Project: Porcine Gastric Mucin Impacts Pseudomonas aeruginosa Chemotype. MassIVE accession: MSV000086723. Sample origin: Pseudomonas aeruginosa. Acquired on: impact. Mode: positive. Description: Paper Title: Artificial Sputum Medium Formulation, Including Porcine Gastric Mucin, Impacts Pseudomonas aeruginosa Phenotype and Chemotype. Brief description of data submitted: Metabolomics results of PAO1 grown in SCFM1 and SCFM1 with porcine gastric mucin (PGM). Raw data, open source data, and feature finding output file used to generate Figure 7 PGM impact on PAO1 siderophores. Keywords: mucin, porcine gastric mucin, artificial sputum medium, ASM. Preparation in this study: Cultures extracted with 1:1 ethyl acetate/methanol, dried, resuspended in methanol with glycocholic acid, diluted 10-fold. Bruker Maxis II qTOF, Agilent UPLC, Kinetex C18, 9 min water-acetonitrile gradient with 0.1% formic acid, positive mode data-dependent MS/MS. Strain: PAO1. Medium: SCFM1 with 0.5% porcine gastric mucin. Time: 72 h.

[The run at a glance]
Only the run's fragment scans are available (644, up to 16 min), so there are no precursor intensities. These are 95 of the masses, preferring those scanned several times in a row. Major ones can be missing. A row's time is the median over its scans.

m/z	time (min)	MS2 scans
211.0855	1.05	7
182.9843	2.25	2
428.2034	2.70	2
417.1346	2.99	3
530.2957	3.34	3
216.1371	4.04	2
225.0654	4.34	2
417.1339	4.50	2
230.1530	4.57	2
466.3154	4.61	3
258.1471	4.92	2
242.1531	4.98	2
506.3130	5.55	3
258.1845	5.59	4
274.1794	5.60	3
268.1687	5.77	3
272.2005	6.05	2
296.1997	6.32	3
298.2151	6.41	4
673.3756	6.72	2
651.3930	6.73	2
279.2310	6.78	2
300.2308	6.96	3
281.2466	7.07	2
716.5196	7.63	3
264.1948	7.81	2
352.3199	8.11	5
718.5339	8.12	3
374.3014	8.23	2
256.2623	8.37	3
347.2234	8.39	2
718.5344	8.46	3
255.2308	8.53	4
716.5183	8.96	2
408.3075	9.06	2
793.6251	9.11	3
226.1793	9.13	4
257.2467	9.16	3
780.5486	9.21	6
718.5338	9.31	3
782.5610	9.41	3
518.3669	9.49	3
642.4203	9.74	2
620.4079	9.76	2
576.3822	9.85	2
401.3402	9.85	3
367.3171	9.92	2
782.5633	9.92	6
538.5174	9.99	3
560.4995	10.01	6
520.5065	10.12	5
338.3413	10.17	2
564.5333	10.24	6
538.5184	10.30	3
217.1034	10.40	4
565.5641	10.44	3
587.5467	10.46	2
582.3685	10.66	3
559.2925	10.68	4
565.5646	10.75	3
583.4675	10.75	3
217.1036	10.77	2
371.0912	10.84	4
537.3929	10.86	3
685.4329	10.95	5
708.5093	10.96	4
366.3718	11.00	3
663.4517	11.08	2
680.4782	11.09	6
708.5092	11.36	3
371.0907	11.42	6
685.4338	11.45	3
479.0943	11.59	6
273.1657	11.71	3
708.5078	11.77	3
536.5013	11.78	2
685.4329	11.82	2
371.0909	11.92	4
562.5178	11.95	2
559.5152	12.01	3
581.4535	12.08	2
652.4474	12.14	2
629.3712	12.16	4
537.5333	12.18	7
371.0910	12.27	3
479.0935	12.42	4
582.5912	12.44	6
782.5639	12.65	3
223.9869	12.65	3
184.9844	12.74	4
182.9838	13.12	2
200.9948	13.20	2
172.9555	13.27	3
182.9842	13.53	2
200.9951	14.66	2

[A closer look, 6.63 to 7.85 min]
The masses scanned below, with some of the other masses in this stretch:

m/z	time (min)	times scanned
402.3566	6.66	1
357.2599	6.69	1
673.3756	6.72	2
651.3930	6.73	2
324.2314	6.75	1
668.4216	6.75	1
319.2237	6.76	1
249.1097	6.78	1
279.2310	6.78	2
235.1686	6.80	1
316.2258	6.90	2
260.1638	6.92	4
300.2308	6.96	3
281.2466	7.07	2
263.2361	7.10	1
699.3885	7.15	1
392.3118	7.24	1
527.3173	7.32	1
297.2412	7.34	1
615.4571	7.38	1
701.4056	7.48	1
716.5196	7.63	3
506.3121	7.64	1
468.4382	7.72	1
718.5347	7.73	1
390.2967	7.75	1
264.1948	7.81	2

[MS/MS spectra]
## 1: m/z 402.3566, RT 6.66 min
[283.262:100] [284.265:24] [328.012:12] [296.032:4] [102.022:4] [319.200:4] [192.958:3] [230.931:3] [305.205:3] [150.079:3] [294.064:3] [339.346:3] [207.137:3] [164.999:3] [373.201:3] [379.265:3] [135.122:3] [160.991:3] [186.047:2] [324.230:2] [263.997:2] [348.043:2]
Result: Best ion formula, uncertain: C23H48NO4+. Confidence 0.66.
Fragment ions:
- 283.262 C18H35O2+

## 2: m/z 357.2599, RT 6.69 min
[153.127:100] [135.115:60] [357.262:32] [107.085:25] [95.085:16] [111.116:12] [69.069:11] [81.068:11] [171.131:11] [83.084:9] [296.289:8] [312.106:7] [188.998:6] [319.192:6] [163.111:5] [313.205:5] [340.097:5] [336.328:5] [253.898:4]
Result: Fragments with one fitting formula: 153.127 C10H17O+, 135.115 C10H15+, 111.116 C8H15+, 107.085 C8H11+, 95.085 C7H11+, 69.069 C5H9+. Ranked ion formulas (unconfirmed): C18H38NaO5+, score 0.11.

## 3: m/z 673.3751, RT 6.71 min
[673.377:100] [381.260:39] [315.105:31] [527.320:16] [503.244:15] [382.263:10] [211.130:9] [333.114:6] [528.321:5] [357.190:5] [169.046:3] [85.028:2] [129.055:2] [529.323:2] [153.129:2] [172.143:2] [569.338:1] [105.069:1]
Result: [M+Na]+ of C32H58O13; a weak lead is Rha-Rha-C10-C10, CCCCCCCC(CC(=O)O)OC(=O)CC(CCCCCCC)OC1OC(C)C(O)C(O)C1OC1OC(C)C(O)C(O)C1O or something close to it. Confidence 0.66.
Fragment ions:
- 85.028 C4H5O2+
- 129.055 C6H9O3+
- 169.046 C6H10NaO4+
- 211.130 C10H20NaO3+
- 333.114 C12H22NaO9+
- 357.190 C18H29O7+
- 527.320 C28H47O9+
- 673.377 C32H58NaO13+ (precursor)

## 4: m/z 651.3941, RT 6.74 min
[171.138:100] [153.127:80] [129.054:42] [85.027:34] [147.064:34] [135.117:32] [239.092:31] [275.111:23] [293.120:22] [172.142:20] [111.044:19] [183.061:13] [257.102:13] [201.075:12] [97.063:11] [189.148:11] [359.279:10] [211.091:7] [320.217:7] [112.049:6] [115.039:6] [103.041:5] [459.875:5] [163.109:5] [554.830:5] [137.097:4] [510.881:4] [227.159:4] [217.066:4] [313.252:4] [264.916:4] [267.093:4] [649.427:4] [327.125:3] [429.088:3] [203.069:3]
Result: Comes out with scan 3, and together they fit one molecule, C32H58O13, as [M+Na]+ there and [M+H]+ here. So this ion is probably C32H59O13+.
Fragment ions:
- 85.027 C4H5O2+
- 111.044 C6H7O2+
- 115.039 C5H7O3+
- 129.054 C6H9O3+
- 147.064 C6H11O4+
- 153.127 C10H17O+
- 171.138 C10H19O2+
- 189.148 C10H21O3+
- 201.075 C9H13O5+
- 257.102 C12H17O6+
- 275.111 C12H19O7+
- 359.279 C20H39O5+
Structure candidates for C32H58O13 [M+H]+, most likely first:
- Rha-Rha-C10-C10, CCCCCCCC(CC(=O)O)OC(=O)CC(CCCCCCC)OC1OC(C)C(O)C(O)C1OC1OC(C)C(O)C(O)C1O (49%)
- CCCCCCCC(CC(=O)O)OC(=O)CC(CCCCCCC)OC1OC(C)C(O)C(OC2OC(C)C(O)C(O)C2O)C1O (8%)
- not listed (43%)

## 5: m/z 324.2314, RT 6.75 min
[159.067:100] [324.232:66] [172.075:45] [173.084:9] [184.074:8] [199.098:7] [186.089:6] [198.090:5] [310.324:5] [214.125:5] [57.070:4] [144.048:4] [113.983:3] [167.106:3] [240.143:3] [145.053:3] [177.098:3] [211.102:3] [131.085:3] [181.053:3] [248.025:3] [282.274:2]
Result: Composition C22H30NO+; not identified further. Confidence 0.97. Likely class: Quinolines and derivatives. This scan alone may not settle the call.
Fragment ions:
- 57.070 C4H9+
- 159.067 C10H9NO+•
- 172.075 C11H10NO+
- 198.090 C13H12NO+
- 324.232 C22H30NO+ (precursor)

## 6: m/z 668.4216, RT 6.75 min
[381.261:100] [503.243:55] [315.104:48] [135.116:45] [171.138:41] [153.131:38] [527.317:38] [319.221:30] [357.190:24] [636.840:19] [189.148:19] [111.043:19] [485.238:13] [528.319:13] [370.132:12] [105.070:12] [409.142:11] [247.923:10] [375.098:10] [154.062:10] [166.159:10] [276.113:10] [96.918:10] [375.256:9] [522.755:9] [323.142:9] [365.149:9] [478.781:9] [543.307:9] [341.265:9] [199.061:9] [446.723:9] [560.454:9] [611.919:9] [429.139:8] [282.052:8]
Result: Appears at about the same time as scan 3, and the two masses fit one molecule, C32H58O13, as [M+Na]+ there and [M+NH4]+ here. That would make the ion C32H62NO13+.

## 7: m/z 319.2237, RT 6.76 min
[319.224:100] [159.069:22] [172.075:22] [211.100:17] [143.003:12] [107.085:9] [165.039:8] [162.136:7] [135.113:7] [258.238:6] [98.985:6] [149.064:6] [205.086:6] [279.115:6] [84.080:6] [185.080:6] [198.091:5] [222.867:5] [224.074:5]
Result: Fragments with one fitting formula: 107.085 C8H11+, 84.080 C5H10N+. Often a marker: 84.080 (lysine or pipecolate immonium); isomers are possible.

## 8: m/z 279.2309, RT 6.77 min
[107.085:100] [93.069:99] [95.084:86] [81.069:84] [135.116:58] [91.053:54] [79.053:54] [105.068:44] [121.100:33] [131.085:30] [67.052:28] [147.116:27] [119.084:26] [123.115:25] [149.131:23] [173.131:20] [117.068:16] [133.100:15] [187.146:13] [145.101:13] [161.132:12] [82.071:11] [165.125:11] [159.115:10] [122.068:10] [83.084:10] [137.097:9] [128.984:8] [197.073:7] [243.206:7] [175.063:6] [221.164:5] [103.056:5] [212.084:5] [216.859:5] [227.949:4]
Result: Composition C18H31O2+; not identified further. This scan alone may not settle the call. Confidence 0.98.
Fragment ions:
- 79.053 C6H7+
- 81.069 C6H9+
- 91.053 C7H7+
- 93.069 C7H9+
- 105.068 C8H9+
- 107.085 C8H11+
- 117.068 C9H9+
- 119.084 C9H11+
- 121.100 C9H13+
- 131.085 C10H11+
- 133.100 C10H13+
- 135.116 C10H15+
- 145.101 C11H13+
- 147.116 C11H15+
- 149.131 C11H17+
- 161.132 C12H17+

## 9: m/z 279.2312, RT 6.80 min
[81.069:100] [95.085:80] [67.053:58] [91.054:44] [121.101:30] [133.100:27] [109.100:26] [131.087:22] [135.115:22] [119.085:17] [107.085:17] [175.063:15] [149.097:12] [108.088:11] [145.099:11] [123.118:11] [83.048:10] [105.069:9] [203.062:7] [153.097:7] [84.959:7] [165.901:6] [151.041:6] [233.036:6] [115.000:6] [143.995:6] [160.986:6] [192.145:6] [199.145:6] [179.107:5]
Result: Composition C18H31O2+; not identified further. Confidence 1.00.
Fragment ions:
- 67.053 C5H7+
- 81.069 C6H9+
- 83.048 C5H7O+
- 91.054 C7H7+
- 95.085 C7H11+
- 105.069 C8H9+
- 107.085 C8H11+
- 109.100 C8H13+
- 119.085 C9H11+
- 121.101 C9H13+
- 133.100 C10H13+
- 179.107 C11H15O2+

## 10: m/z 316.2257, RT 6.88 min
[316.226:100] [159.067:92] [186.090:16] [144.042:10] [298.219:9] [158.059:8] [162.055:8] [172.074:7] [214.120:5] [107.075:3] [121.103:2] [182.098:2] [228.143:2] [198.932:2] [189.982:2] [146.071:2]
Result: Ion C20H30NO2+, likely [M+H]+ of C20H29NO2; structure open. Confidence 0.96. Likely class: Quinolines and derivatives.
Fragment ions:
- 158.059 C10H8NO+
- 159.067 C10H9NO+•
- 162.055 C9H8NO2+
- 172.074 C11H10NO+
- 186.090 C12H12NO+
- 214.120 C14H16NO+
- 316.226 C20H30NO2+ (precursor)
Structure candidates for C20H29NO2 [M+H]+, most likely first:
- CCCCCCCCCCCc1cc(O)c2ccccc2[n+]1[O-] (in silico) (13%)
- not listed (87%)

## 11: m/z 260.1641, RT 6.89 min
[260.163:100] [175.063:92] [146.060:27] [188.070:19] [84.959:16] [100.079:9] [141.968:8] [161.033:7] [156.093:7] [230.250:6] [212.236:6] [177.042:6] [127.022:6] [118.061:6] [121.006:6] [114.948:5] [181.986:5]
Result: Ion C16H22NO2+, likely [M+H]+ of C16H21NO2; structure open. Confidence 0.97.
Fragment ions:
- 146.060 C9H8NO+
- 175.063 C10H9NO2+•
- 188.070 C11H10NO2+
- 260.163 C16H22NO2+ (precursor)
Structure candidates for C16H21NO2 [M+H]+, most likely first:
- 2-heptyl-3-hydroxy-4(1H)-Quinolone, CCCCCCCc1nc2ccccc2c(O)c1O (31%)
- 3-hexyl-5-methoxy-2H-isoquinolin-1-one, CCCCCCc1cc2c(OC)cccc2c(=O)[nH]1 (4%)
- not listed (65%)

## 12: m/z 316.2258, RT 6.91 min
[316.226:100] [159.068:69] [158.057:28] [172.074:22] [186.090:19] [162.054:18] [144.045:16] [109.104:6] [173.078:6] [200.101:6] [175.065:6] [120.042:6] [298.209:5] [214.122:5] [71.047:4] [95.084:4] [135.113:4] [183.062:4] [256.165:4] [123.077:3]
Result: Best ion formula, uncertain: C20H30NO2+. This ion alone may not settle the call.

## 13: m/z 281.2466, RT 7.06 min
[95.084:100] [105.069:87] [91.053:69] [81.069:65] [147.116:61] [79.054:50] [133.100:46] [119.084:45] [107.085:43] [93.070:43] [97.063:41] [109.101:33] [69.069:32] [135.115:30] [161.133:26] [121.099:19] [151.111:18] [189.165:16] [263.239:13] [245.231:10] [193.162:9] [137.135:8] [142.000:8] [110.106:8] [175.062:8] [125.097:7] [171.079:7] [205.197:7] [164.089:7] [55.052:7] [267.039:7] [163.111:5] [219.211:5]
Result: Composition C18H33O2+; not identified further. This scan alone may not settle the call. Confidence 0.98.
Fragment ions:
- 79.054 C6H7+
- 81.069 C6H9+
- 91.053 C7H7+
- 93.070 C7H9+
- 105.069 C8H9+
- 107.085 C8H11+
- 109.101 C8H13+
- 133.100 C10H13+
- 147.116 C11H15+
- 151.111 C10H15O+

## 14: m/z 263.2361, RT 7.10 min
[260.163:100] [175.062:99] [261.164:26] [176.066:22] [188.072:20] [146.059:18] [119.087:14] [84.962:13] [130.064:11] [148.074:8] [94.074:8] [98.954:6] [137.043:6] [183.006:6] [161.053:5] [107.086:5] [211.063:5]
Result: Best ion formula, uncertain: C18H31O+. This ion alone may not settle the call. Much of the strong signal is not assigned to this ion.

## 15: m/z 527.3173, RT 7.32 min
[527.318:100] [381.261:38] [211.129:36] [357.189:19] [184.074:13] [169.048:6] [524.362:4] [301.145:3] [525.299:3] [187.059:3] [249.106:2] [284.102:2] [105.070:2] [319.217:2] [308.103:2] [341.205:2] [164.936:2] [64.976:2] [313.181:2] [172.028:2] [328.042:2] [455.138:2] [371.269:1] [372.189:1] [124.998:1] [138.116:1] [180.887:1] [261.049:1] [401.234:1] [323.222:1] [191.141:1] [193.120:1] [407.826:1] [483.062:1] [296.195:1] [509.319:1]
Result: Mass differences fit C6H10O4 to 381.261.

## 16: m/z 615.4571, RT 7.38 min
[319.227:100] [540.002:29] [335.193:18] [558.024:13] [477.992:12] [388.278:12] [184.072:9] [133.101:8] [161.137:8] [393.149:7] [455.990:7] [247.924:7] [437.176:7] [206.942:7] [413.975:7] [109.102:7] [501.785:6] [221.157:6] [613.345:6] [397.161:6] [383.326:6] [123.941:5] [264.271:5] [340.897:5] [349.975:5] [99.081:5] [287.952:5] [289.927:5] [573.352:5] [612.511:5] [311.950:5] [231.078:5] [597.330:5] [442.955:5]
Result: Composition C36H64NaO6+; not identified further. This scan alone may not settle the call. Confidence 0.90.
Fragment ions:
- 133.101 C10H13+
- 319.227 C20H31O3+
- 383.326 C25H44NaO+

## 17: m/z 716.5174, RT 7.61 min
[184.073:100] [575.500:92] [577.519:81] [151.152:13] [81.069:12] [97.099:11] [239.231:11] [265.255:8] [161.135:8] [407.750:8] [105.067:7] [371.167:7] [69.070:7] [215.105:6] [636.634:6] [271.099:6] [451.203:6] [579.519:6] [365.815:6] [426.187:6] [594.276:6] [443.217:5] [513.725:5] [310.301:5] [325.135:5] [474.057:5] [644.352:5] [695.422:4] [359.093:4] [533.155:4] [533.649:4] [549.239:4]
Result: Composition C39H75NO8P+; not identified further. Confidence 0.95. Likely class: Glycerophospholipids.
Fragment ions:
- 69.070 C5H9+
- 81.069 C6H9+
- 184.073 C5H15NO4P+
- 215.105 C14H15O2+
- 575.500 C37H67O4+
- 577.519 C37H69O4+

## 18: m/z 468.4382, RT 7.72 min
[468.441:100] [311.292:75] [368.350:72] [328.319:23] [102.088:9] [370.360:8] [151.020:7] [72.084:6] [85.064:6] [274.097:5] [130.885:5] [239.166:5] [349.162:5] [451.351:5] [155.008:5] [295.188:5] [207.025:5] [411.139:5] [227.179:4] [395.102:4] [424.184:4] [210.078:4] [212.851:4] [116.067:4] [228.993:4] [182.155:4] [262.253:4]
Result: [M+H]+ of C29H57NO3; a weak lead is CCCCCCCCCCCCCCCCCC(=O)OCCN1C(C)(C)CC(O)CC1(C)C or something close to it. This scan alone may not settle the call. Confidence 0.68.
Fragment ions:
- 85.064 C5H9O+
- 227.179 C17H23+
- 311.292 C20H39O2+
- 328.319 C20H42NO2+
- 368.350 C23H46NO2+
- 468.441 C29H58NO3+ (precursor)

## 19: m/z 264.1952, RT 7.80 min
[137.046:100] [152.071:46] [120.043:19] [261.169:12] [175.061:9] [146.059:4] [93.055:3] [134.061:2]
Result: Ion C16H26NO2+, likely [M+H]+ of C16H25NO2; structure open. Confidence 0.94. Likely class: Benzene and substituted derivatives.
Fragment ions:
- 120.043 C7H6NO+
- 137.046 C7H7NO2+•
- 152.071 C8H10NO2+

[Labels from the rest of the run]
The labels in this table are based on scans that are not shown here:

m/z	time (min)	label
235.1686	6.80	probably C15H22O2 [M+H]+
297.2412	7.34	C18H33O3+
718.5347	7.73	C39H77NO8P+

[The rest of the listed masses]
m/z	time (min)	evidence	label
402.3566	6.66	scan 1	tentatively C23H48NO4+
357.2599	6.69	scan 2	unlabelled
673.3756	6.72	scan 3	tentatively Rha-Rha-C10-C10 or an isomer, C32H58O13 [M+Na]+
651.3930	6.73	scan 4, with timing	probably [M+H]+ of the molecule that gives 673.3756 (tentatively Rha-Rha-C10-C10 or an isomer)
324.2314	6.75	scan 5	probably C22H30NO+
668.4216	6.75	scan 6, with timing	probably [M+NH4]+ of the molecule that gives 673.3756 (tentatively Rha-Rha-C10-C10 or an isomer)
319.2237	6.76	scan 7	unlabelled
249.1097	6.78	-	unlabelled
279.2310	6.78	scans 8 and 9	probably C18H31O2+
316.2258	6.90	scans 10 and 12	probably C20H29NO2 [M+H]+
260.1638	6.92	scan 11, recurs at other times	probably C16H21NO2 [M+H]+ (perhaps background, or a peak's tail)
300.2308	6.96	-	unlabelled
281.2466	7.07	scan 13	probably C18H33O2+
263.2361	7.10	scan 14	tentatively C18H31O+ (the spectrum may be mixed)
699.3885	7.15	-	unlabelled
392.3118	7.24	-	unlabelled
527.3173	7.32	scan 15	unlabelled
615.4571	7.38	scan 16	probably C36H64NaO6+
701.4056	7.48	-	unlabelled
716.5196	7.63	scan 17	C39H75NO8P+
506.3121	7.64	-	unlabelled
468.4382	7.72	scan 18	tentatively CCCCCCCCCCCCCCCCCC(=O)OCCN1C(C)(C)CC(O)CC1(C)C or an isomer, C29H57NO3 [M+H]+, usually a lab contaminant
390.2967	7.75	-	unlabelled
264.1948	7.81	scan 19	probably C16H25NO2 [M+H]+

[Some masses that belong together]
- At 6.72 min, 3 masses probably come from one molecule, tentatively Rha-Rha-C10-C10 or an isomer (C32H58O13): 673.3756 [M+Na]+, 651.3930 [M+H]+ and 668.4216 [M+NH4]+.